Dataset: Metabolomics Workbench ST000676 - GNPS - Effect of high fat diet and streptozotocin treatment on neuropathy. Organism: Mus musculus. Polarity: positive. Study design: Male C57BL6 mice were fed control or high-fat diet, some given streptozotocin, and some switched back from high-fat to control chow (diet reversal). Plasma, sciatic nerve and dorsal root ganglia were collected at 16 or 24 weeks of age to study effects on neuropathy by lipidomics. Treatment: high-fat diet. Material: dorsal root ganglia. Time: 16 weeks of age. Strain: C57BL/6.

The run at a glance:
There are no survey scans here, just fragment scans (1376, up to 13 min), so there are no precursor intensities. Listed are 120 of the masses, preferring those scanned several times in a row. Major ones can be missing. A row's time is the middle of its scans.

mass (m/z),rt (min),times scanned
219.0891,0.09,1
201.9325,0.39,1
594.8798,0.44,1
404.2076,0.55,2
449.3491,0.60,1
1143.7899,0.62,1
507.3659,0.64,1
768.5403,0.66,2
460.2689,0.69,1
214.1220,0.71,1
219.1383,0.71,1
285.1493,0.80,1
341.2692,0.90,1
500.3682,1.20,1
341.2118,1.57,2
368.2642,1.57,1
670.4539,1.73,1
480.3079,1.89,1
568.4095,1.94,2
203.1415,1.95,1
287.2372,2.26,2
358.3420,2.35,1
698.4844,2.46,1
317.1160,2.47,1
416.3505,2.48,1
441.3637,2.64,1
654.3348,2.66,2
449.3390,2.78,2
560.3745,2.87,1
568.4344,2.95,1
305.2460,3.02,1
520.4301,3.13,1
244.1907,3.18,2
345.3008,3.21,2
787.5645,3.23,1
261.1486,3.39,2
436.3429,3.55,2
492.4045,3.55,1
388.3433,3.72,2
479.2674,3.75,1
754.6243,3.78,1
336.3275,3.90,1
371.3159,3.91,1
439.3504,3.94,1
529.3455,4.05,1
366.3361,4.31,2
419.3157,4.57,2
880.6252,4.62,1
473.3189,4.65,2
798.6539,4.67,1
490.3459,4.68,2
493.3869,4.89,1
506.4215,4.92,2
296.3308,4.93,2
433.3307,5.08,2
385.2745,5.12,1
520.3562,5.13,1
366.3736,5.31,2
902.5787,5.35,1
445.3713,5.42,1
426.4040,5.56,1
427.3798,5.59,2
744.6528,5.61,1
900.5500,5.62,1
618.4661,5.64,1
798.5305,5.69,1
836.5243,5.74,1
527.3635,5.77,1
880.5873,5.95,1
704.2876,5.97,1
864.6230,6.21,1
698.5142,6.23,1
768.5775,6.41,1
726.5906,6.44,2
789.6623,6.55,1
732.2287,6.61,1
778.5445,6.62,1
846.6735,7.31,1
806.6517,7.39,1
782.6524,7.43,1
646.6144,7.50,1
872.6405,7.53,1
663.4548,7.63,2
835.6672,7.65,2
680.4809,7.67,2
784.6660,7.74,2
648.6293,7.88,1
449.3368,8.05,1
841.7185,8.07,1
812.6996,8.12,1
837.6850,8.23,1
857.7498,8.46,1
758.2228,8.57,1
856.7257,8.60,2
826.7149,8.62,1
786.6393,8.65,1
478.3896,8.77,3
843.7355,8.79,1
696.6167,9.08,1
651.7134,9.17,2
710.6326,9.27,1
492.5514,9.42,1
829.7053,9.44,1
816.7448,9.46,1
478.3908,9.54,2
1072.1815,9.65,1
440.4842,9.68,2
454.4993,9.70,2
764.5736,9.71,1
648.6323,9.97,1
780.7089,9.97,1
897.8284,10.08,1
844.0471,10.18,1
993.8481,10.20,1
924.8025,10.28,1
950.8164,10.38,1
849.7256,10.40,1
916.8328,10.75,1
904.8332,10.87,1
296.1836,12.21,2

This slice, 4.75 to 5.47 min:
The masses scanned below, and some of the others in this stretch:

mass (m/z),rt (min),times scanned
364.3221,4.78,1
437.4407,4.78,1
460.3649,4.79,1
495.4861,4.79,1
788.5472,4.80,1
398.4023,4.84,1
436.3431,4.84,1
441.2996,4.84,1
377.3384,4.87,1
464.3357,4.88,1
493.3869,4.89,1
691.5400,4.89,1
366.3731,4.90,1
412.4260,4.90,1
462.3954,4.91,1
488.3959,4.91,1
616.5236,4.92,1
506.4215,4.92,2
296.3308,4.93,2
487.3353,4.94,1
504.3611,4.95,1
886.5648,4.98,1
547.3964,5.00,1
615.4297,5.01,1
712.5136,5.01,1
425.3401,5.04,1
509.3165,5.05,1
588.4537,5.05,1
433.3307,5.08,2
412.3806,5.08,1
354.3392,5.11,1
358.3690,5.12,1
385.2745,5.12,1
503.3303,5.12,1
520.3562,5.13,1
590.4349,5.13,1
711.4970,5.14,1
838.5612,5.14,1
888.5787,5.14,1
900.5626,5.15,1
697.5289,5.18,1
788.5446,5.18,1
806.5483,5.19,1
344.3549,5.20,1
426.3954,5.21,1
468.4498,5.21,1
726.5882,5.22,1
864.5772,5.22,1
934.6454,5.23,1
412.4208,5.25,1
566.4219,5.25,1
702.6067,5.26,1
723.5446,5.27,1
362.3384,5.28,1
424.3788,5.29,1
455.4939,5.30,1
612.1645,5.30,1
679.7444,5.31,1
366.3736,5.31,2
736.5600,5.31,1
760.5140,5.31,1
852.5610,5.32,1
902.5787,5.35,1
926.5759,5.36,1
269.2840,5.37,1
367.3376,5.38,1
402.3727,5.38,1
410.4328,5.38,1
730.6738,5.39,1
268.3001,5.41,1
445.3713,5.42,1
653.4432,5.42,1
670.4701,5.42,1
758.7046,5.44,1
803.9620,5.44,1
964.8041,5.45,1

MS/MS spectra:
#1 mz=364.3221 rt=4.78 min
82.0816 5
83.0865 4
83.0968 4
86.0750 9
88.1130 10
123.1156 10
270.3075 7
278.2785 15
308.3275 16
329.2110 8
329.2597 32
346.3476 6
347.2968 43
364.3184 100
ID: The ion is C23H42NO2+.

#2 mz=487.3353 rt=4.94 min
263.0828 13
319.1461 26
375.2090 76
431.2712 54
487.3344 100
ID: Likely formula C30H47O3P ([M+H]+, ion C30H48O3P+). Class: Benzene and substituted derivatives.
Peaks:
- 263.0828 C14H16O3P+
- 319.1461 C18H24O3P+
- 375.2090 C22H32O3P+
- 431.2712 C26H40O3P+
- 487.3344 C30H48O3P+ (precursor)
Candidates for C30H47O3P [M+H]+, with the chance of each:
- CCP(=O)(Oc1ccc(C(C)(C)C)cc1C(C)(C)C)Oc1ccc(C(C)(C)C)cc1C(C)(C)C (in silico) 0.08
- bis(2,4-ditert-butyl-6-methylphenyl) hydrogen phosphite, Cc1cc(C(C)(C)C)cc(C(C)(C)C)c1OP(O)Oc1c(C)cc(C(C)(C)C)cc1C(C)(C)C 0.06
- bis(2,4-ditert-butylphenyl) ethyl phosphite, CCOP(Oc1ccc(C(C)(C)C)cc1C(C)(C)C)Oc1ccc(C(C)(C)C)cc1C(C)(C)C 0.04
- bis(2,6-ditert-butyl-4-methylphenyl) hydrogen phosphite, Cc1cc(C(C)(C)C)c(OP(O)Oc2c(C(C)(C)C)cc(C)cc2C(C)(C)C)c(C(C)(C)C)c1 0.04
- something else 0.78

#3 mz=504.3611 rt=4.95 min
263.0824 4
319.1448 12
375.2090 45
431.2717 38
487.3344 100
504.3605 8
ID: Appears at about the same time as scan 2, and together they fit one molecule, C30H47O3P, as [M+H]+ there and [M+NH4]+ here. So this ion is probably C30H51NO3P+.
Peaks:
- 263.0824 C14H16O3P+
- 319.1448 C18H24O3P+
- 375.2090 C22H32O3P+
- 431.2717 C26H40O3P+
- 487.3344 C30H48O3P+
- 504.3605 C30H51NO3P+ (precursor)

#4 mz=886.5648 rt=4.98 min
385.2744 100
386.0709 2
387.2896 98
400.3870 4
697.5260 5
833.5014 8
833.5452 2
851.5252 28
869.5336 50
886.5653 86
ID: Likely formula C50H77O10P ([M+NH4]+, ion C50H81NO10P+). Class: Glycerophospholipids.
Peaks:
- 385.2744 C25H37O3+
- 387.2896 C25H39O3+
- 851.5252 C50H76O9P+
- 869.5336 C50H78O10P+
- 886.5653 C50H81NO10P+ (precursor)

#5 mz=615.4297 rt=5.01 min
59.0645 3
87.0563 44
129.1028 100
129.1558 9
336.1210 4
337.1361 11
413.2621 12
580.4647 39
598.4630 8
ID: Low-mass fragments fit 129.1028 C6H13N2O+, 87.0563 C3H7N2O+. No formula scored well. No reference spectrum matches.

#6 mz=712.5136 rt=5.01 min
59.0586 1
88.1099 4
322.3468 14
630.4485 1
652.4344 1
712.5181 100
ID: Ranked ion formulas (unconfirmed): C36H75NO10P+ 0.09. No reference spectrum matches.

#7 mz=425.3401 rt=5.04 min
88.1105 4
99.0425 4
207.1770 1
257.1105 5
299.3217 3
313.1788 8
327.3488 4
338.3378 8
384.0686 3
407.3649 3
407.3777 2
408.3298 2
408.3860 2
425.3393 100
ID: No formula scored well. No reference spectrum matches.

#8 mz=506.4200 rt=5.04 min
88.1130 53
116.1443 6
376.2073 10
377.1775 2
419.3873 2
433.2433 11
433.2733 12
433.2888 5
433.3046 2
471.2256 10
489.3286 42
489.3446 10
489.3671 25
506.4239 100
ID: Low-mass fragments fit 116.1443 C7H18N+, 88.1130 C5H14N+. No formula scored well. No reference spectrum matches.

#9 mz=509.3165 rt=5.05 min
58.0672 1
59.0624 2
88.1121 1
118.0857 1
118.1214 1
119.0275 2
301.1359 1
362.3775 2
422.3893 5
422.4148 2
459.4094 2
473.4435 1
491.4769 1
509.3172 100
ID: Tentative composition C30H47NaO3P+. This ion alone may not settle the call.

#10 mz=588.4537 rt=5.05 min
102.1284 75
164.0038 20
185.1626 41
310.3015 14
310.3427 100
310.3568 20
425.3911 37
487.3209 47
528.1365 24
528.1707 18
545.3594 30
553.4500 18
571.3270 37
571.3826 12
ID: Low-mass fragments fit 102.1284 C6H16N+. No formula scored well. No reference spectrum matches.

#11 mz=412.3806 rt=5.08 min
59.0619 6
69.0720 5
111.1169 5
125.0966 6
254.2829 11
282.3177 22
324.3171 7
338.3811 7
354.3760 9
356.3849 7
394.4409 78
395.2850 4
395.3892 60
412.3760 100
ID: Low-mass fragments fit 125.0966 C8H13O+, 111.1169 C8H15+. No formula scored well. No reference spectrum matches.

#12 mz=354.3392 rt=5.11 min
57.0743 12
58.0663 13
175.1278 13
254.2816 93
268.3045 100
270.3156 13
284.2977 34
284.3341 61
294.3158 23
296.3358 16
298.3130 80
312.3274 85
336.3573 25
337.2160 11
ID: Tentative composition C22H44NO2+. A better scan would help confirm this.

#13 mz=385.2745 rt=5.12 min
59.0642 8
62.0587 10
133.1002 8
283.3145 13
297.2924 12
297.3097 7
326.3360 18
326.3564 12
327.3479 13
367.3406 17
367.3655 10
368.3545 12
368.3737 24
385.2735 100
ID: No formula scored well. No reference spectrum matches.

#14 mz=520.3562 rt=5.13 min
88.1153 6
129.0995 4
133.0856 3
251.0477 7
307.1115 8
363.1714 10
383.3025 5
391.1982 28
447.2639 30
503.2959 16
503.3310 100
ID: Likely formula C30H47O4P ([M+NH4]+, ion C30H51NO4P+).
Peaks:
- 307.1115 C16H20O4P+
- 363.1714 C20H28O4P+
- 447.2639 C26H40O4P+
- 503.3310 C30H48O4P+
Candidates for C30H47O4P [M+NH4]+, with the chance of each:
- bis(2,4-ditert-butylphenyl) ethyl phosphate, CCOP(=O)(Oc1ccc(C(C)(C)C)cc1C(C)(C)C)Oc1ccc(C(C)(C)C)cc1C(C)(C)C 0.46
- bis(4-nonylphenyl) hydrogen phosphate, CCCCCCCCCc1ccc(OP(=O)(O)Oc2ccc(CCCCCCCCC)cc2)cc1 0.04
- something else 0.50

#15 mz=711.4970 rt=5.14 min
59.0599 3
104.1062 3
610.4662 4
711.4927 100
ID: Tentative composition C38H73NaO8P+. This ion alone may not settle the call.

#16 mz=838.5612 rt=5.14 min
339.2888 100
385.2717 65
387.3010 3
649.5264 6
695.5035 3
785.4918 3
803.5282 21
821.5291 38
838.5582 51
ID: Tentative composition C46H81NO10P+.
Peaks:
- 339.2888 C21H39O3+
- 821.5291 C46H78O10P+
- 838.5582 C46H81NO10P+ (precursor)

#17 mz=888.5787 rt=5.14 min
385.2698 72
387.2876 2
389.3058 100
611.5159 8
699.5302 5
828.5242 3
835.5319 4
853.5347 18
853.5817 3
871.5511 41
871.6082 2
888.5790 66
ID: Tentative composition C50H83NO10P+.
Peaks:
- 385.2698 C18H42O6P+
- 389.3058 C25H41O3+
- 853.5347 C50H78O9P+
- 871.5511 C50H80O10P+
- 888.5790 C50H83NO10P+ (precursor)

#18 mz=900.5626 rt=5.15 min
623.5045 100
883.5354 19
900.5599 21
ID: Likely formula C47H79O13P ([M+NH4]+, ion C47H83NO13P+). Class: Glycerophospholipids.
Peaks:
- 883.5354 C47H80O13P+
- 900.5599 C47H83NO13P+ (precursor)

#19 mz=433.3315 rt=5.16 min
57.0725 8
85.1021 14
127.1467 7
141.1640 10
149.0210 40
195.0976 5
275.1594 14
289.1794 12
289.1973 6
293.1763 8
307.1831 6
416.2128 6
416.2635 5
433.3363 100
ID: Low-mass fragments fit 141.1640 C10H21+, 85.1021 C6H13+. No formula scored well. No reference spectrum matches.

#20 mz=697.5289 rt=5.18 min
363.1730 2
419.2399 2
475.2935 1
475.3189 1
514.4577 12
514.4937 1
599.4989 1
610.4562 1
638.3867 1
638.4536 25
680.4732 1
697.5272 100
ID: Lipid SM 32:1;O2 (C37H75N2O6P, [M+Na]+); chains and positions are not fixed.
Peaks:
- 638.4536 C34H66NNaO6P+
- 697.5272 C37H75N2NaO6P+ (precursor)

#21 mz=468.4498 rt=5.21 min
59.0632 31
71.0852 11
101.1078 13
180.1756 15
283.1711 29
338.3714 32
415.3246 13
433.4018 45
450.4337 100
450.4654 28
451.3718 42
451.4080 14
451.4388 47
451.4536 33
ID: Low-mass fragments fit 101.1078 C5H13N2+, 71.0852 C5H11+. No formula scored well. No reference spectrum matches.

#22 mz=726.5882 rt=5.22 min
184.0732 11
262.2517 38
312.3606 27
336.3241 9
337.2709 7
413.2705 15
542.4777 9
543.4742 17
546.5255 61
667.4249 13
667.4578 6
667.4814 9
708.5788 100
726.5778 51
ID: Likely formula C42H79NO8 ([M+H]+, ion C42H80NO8+).
Peaks:
- 262.2517 C18H32N+
- 312.3606 C21H46N+
- 336.3241 C22H42NO+
- 337.2709 C21H37O3+
- 542.4777 C32H64NO5+
- 546.5255 C36H68NO2+
- 708.5788 C42H78NO7+

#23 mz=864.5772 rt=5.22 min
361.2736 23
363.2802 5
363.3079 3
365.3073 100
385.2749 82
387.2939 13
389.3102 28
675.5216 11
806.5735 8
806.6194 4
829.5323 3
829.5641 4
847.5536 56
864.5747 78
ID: The ion is C48H83NO10P+. Class: Glycerophospholipids.
Peaks:
- 361.2736 C23H37O3+
- 385.2749 C25H37O3+
- 387.2939 C28H37N+•
- 389.3102 C28H39N+•
- 847.5536 C48H80O10P+
- 864.5747 C48H83NO10P+ (precursor)

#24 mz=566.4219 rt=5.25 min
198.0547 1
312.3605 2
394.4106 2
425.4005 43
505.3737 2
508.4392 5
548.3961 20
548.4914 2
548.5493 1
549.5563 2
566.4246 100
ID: [M+H]+ of LPE 24:0, C29H60NO7P (rule-based lipid annotation). The spectrum gives chain length, not branching or attachment site.
Peaks:
- 312.3605 C21H46N+
- 425.4005 C27H53O3+

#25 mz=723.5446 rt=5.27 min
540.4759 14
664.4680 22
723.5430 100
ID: Tentatively the lipid SM 34:2;O2 (C39H77N2O6P, [M+Na]+).
Peaks:
- 664.4680 C36H68NNaO6P+
- 723.5430 C39H77N2NaO6P+ (precursor)

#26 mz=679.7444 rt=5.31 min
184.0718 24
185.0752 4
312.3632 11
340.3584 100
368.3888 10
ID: Ranked ion formulas (unconfirmed): C45H95N2O+ 0.34. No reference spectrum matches.

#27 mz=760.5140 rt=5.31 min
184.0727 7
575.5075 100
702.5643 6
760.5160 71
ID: [M+H]+ of PS 34:2, C40H74NO10P (rule-based lipid annotation).

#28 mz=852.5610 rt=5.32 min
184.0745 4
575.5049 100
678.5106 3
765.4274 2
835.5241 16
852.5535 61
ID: PI 34:2, C43H79O13P, [M+NH4]+; phosphatidylinositol by its class-specific fragments.
Peaks:
- 575.5049 C37H67O4+
- 852.5535 C43H83NO13P+ (precursor)

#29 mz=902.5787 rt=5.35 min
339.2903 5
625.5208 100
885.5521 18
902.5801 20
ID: Likely formula C47H81O13P ([M+NH4]+, ion C47H85NO13P+).
Peaks:
- 339.2903 C21H39O3+
- 885.5521 C47H82O13P+
- 902.5801 C47H85NO13P+ (precursor)

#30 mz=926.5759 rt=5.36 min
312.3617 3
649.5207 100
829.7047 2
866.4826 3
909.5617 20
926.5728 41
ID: phosphatidylinositol; PI 40:7; C49H81O13P; [M+NH4]+.

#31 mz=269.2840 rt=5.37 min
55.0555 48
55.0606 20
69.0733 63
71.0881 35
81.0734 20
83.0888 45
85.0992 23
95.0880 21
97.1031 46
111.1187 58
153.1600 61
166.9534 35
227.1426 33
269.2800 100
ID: The ion is C18H37O+. A better scan would help confirm this.

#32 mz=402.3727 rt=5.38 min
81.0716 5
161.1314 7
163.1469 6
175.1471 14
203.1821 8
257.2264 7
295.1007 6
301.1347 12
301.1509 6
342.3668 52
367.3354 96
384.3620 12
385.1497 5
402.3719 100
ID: Likely formula C27H47NO ([M+H]+, ion C27H48NO+). Class: Steroids and steroid derivatives.
Peaks:
- 161.1314 C12H17+
- 163.1469 C12H19+
- 175.1471 C13H19+
- 257.2264 C19H29+
- 367.3354 C27H43+
- 384.3620 C27H46N+
- 402.3719 C27H48NO+ (precursor)
Candidates for C27H47NO [M+H]+, with the chance of each:
- 7-aminocholesterol, CC(C)CCCC(C)C1CCC2C3C(N)C=C4CC(O)CCC4(C)C3CCC12C 0.23
- CC(CN)CCCC(C)C1CCC2C3CC=C4CC(O)CCC4(C)C3CCC12C 0.12
- CC(CCCC(C)(C)N)C1CCC2C3CC=C4CC(O)CCC4(C)C3CCC12C 0.09
- CC(C)C(N)CCC(C)C1CCC2C3CC=C4CC(O)CCC4(C)C3CCC12C 0.05
- CC(C)CCC(O)C(C)C1CCC2C3CC=C4CC(N)CCC4(C)C3CCC12C 0.04
- something else 0.47

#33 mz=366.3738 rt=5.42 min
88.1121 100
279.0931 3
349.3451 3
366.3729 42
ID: Tentative composition C24H48NO+.
Peaks:
- 88.1121 C5H14N+
- 366.3729 C24H48NO+ (precursor)
Candidates for C24H47NO [M+H]+, with the chance of each:
- N-pentylnonadec-9-enamide, CCCCCCCCCC=CCCCCCCCC(=O)NCCCCC 0.12
- something else 0.88

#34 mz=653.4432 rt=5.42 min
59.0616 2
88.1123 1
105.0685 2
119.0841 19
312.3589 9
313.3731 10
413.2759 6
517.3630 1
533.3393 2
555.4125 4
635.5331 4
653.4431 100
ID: Tentative composition C40H61O7+. This ion alone may not settle the call.

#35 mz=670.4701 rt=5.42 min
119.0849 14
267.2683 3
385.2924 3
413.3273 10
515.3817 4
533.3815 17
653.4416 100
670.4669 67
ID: Likely formula C40H60O7 ([M+NH4]+, ion C40H64NO7+).
Peaks:
- 119.0849 C9H11+
- 413.3273 C24H45O5+
- 533.3815 C32H53O6+
- 653.4416 C40H61O7+
- 670.4669 C40H64NO7+ (precursor)

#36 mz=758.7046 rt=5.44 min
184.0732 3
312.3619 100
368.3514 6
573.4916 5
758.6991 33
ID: Ranked ion formulas (unconfirmed): C49H92NO4+ 0.60. Assuming C49H92NO4+: fragments: 573.4916 C37H65O4+, 368.3514 C23H46NO2+, 312.3619 C21H46N+. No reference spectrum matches.

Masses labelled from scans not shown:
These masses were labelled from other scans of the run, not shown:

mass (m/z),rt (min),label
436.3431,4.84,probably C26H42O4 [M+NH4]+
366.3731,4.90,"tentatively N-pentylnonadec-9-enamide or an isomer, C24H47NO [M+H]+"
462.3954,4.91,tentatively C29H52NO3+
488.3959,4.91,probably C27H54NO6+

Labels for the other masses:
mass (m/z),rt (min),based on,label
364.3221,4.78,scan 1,probably C23H42NO2+
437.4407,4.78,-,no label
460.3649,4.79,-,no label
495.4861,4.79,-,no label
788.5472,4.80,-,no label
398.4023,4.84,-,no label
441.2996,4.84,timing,probably [M+Na]+ of the molecule that gives 436.3431 (C26H42O4)
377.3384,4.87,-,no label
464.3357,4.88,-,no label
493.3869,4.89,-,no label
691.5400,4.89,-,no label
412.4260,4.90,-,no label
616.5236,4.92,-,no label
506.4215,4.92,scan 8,no label
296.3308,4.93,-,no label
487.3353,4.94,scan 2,probably C30H47O3P [M+H]+
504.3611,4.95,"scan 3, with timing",probably [M+NH4]+ of the molecule that gives 487.3353 (C30H47O3P)
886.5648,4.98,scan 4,probably C50H77O10P [M+NH4]+
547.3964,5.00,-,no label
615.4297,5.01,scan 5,no label
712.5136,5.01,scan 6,no label
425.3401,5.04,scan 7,no label
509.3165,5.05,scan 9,tentatively C30H47NaO3P+
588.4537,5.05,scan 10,no label
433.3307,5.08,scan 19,no label
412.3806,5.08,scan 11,no label
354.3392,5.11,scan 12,tentatively C22H44NO2+
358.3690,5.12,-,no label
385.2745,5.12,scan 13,no label
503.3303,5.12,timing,probably [M+H]+ of the molecule that gives 520.3562 (C30H47O4P)
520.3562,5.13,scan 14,probably C30H47O4P [M+NH4]+
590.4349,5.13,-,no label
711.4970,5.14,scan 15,tentatively C38H73NaO8P+
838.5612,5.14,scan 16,tentatively C46H81NO10P+
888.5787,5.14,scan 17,tentatively C50H83NO10P+
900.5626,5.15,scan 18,probably C47H79O13P [M+NH4]+
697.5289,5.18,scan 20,"SM 32:1;O2, C37H75N2O6P [M+Na]+"
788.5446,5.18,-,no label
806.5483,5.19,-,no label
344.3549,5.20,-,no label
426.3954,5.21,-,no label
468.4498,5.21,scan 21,no label
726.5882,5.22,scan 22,probably C42H79NO8 [M+H]+
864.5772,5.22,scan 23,C48H83NO10P+
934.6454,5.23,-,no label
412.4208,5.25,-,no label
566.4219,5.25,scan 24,"LPE 24:0, C29H60NO7P [M+H]+"
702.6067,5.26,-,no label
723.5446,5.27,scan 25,"tentatively SM 34:2;O2, C39H77N2O6P [M+Na]+"
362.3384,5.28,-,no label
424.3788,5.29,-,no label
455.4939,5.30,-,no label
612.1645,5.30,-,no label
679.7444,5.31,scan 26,no label
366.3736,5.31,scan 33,tentatively C24H48NO+
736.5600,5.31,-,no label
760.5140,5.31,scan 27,"PS 34:2, C40H74NO10P [M+H]+"
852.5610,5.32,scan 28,"PI 34:2, C43H79O13P [M+NH4]+"
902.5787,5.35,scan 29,probably C47H81O13P [M+NH4]+
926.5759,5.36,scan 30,"PI 40:7, C49H81O13P [M+NH4]+"
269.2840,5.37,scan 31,probably C18H37O+
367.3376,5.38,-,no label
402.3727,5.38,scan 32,probably C27H47NO [M+H]+
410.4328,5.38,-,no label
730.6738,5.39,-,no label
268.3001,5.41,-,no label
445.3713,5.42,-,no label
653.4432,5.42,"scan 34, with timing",probably [M+H]+ of the molecule that gives 670.4701 (C40H60O7)
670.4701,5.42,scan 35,probably C40H60O7 [M+NH4]+
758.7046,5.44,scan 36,no label
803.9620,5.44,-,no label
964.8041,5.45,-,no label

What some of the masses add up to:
- At 4.84 min, 2 masses probably come from one molecule, C26H42O4: 436.3431 [M+NH4]+ and 441.2996 [M+Na]+.
- At 4.94 min, 2 masses probably come from one molecule, C30H47O3P: 487.3353 [M+H]+ and 504.3611 [M+NH4]+.
- At 5.13 min, 2 masses probably come from one molecule, C30H47O4P: 520.3562 [M+NH4]+ and 503.3303 [M+H]+.
- At 5.42 min, 2 masses probably come from one molecule, C40H60O7: 670.4701 [M+NH4]+ and 653.4432 [M+H]+.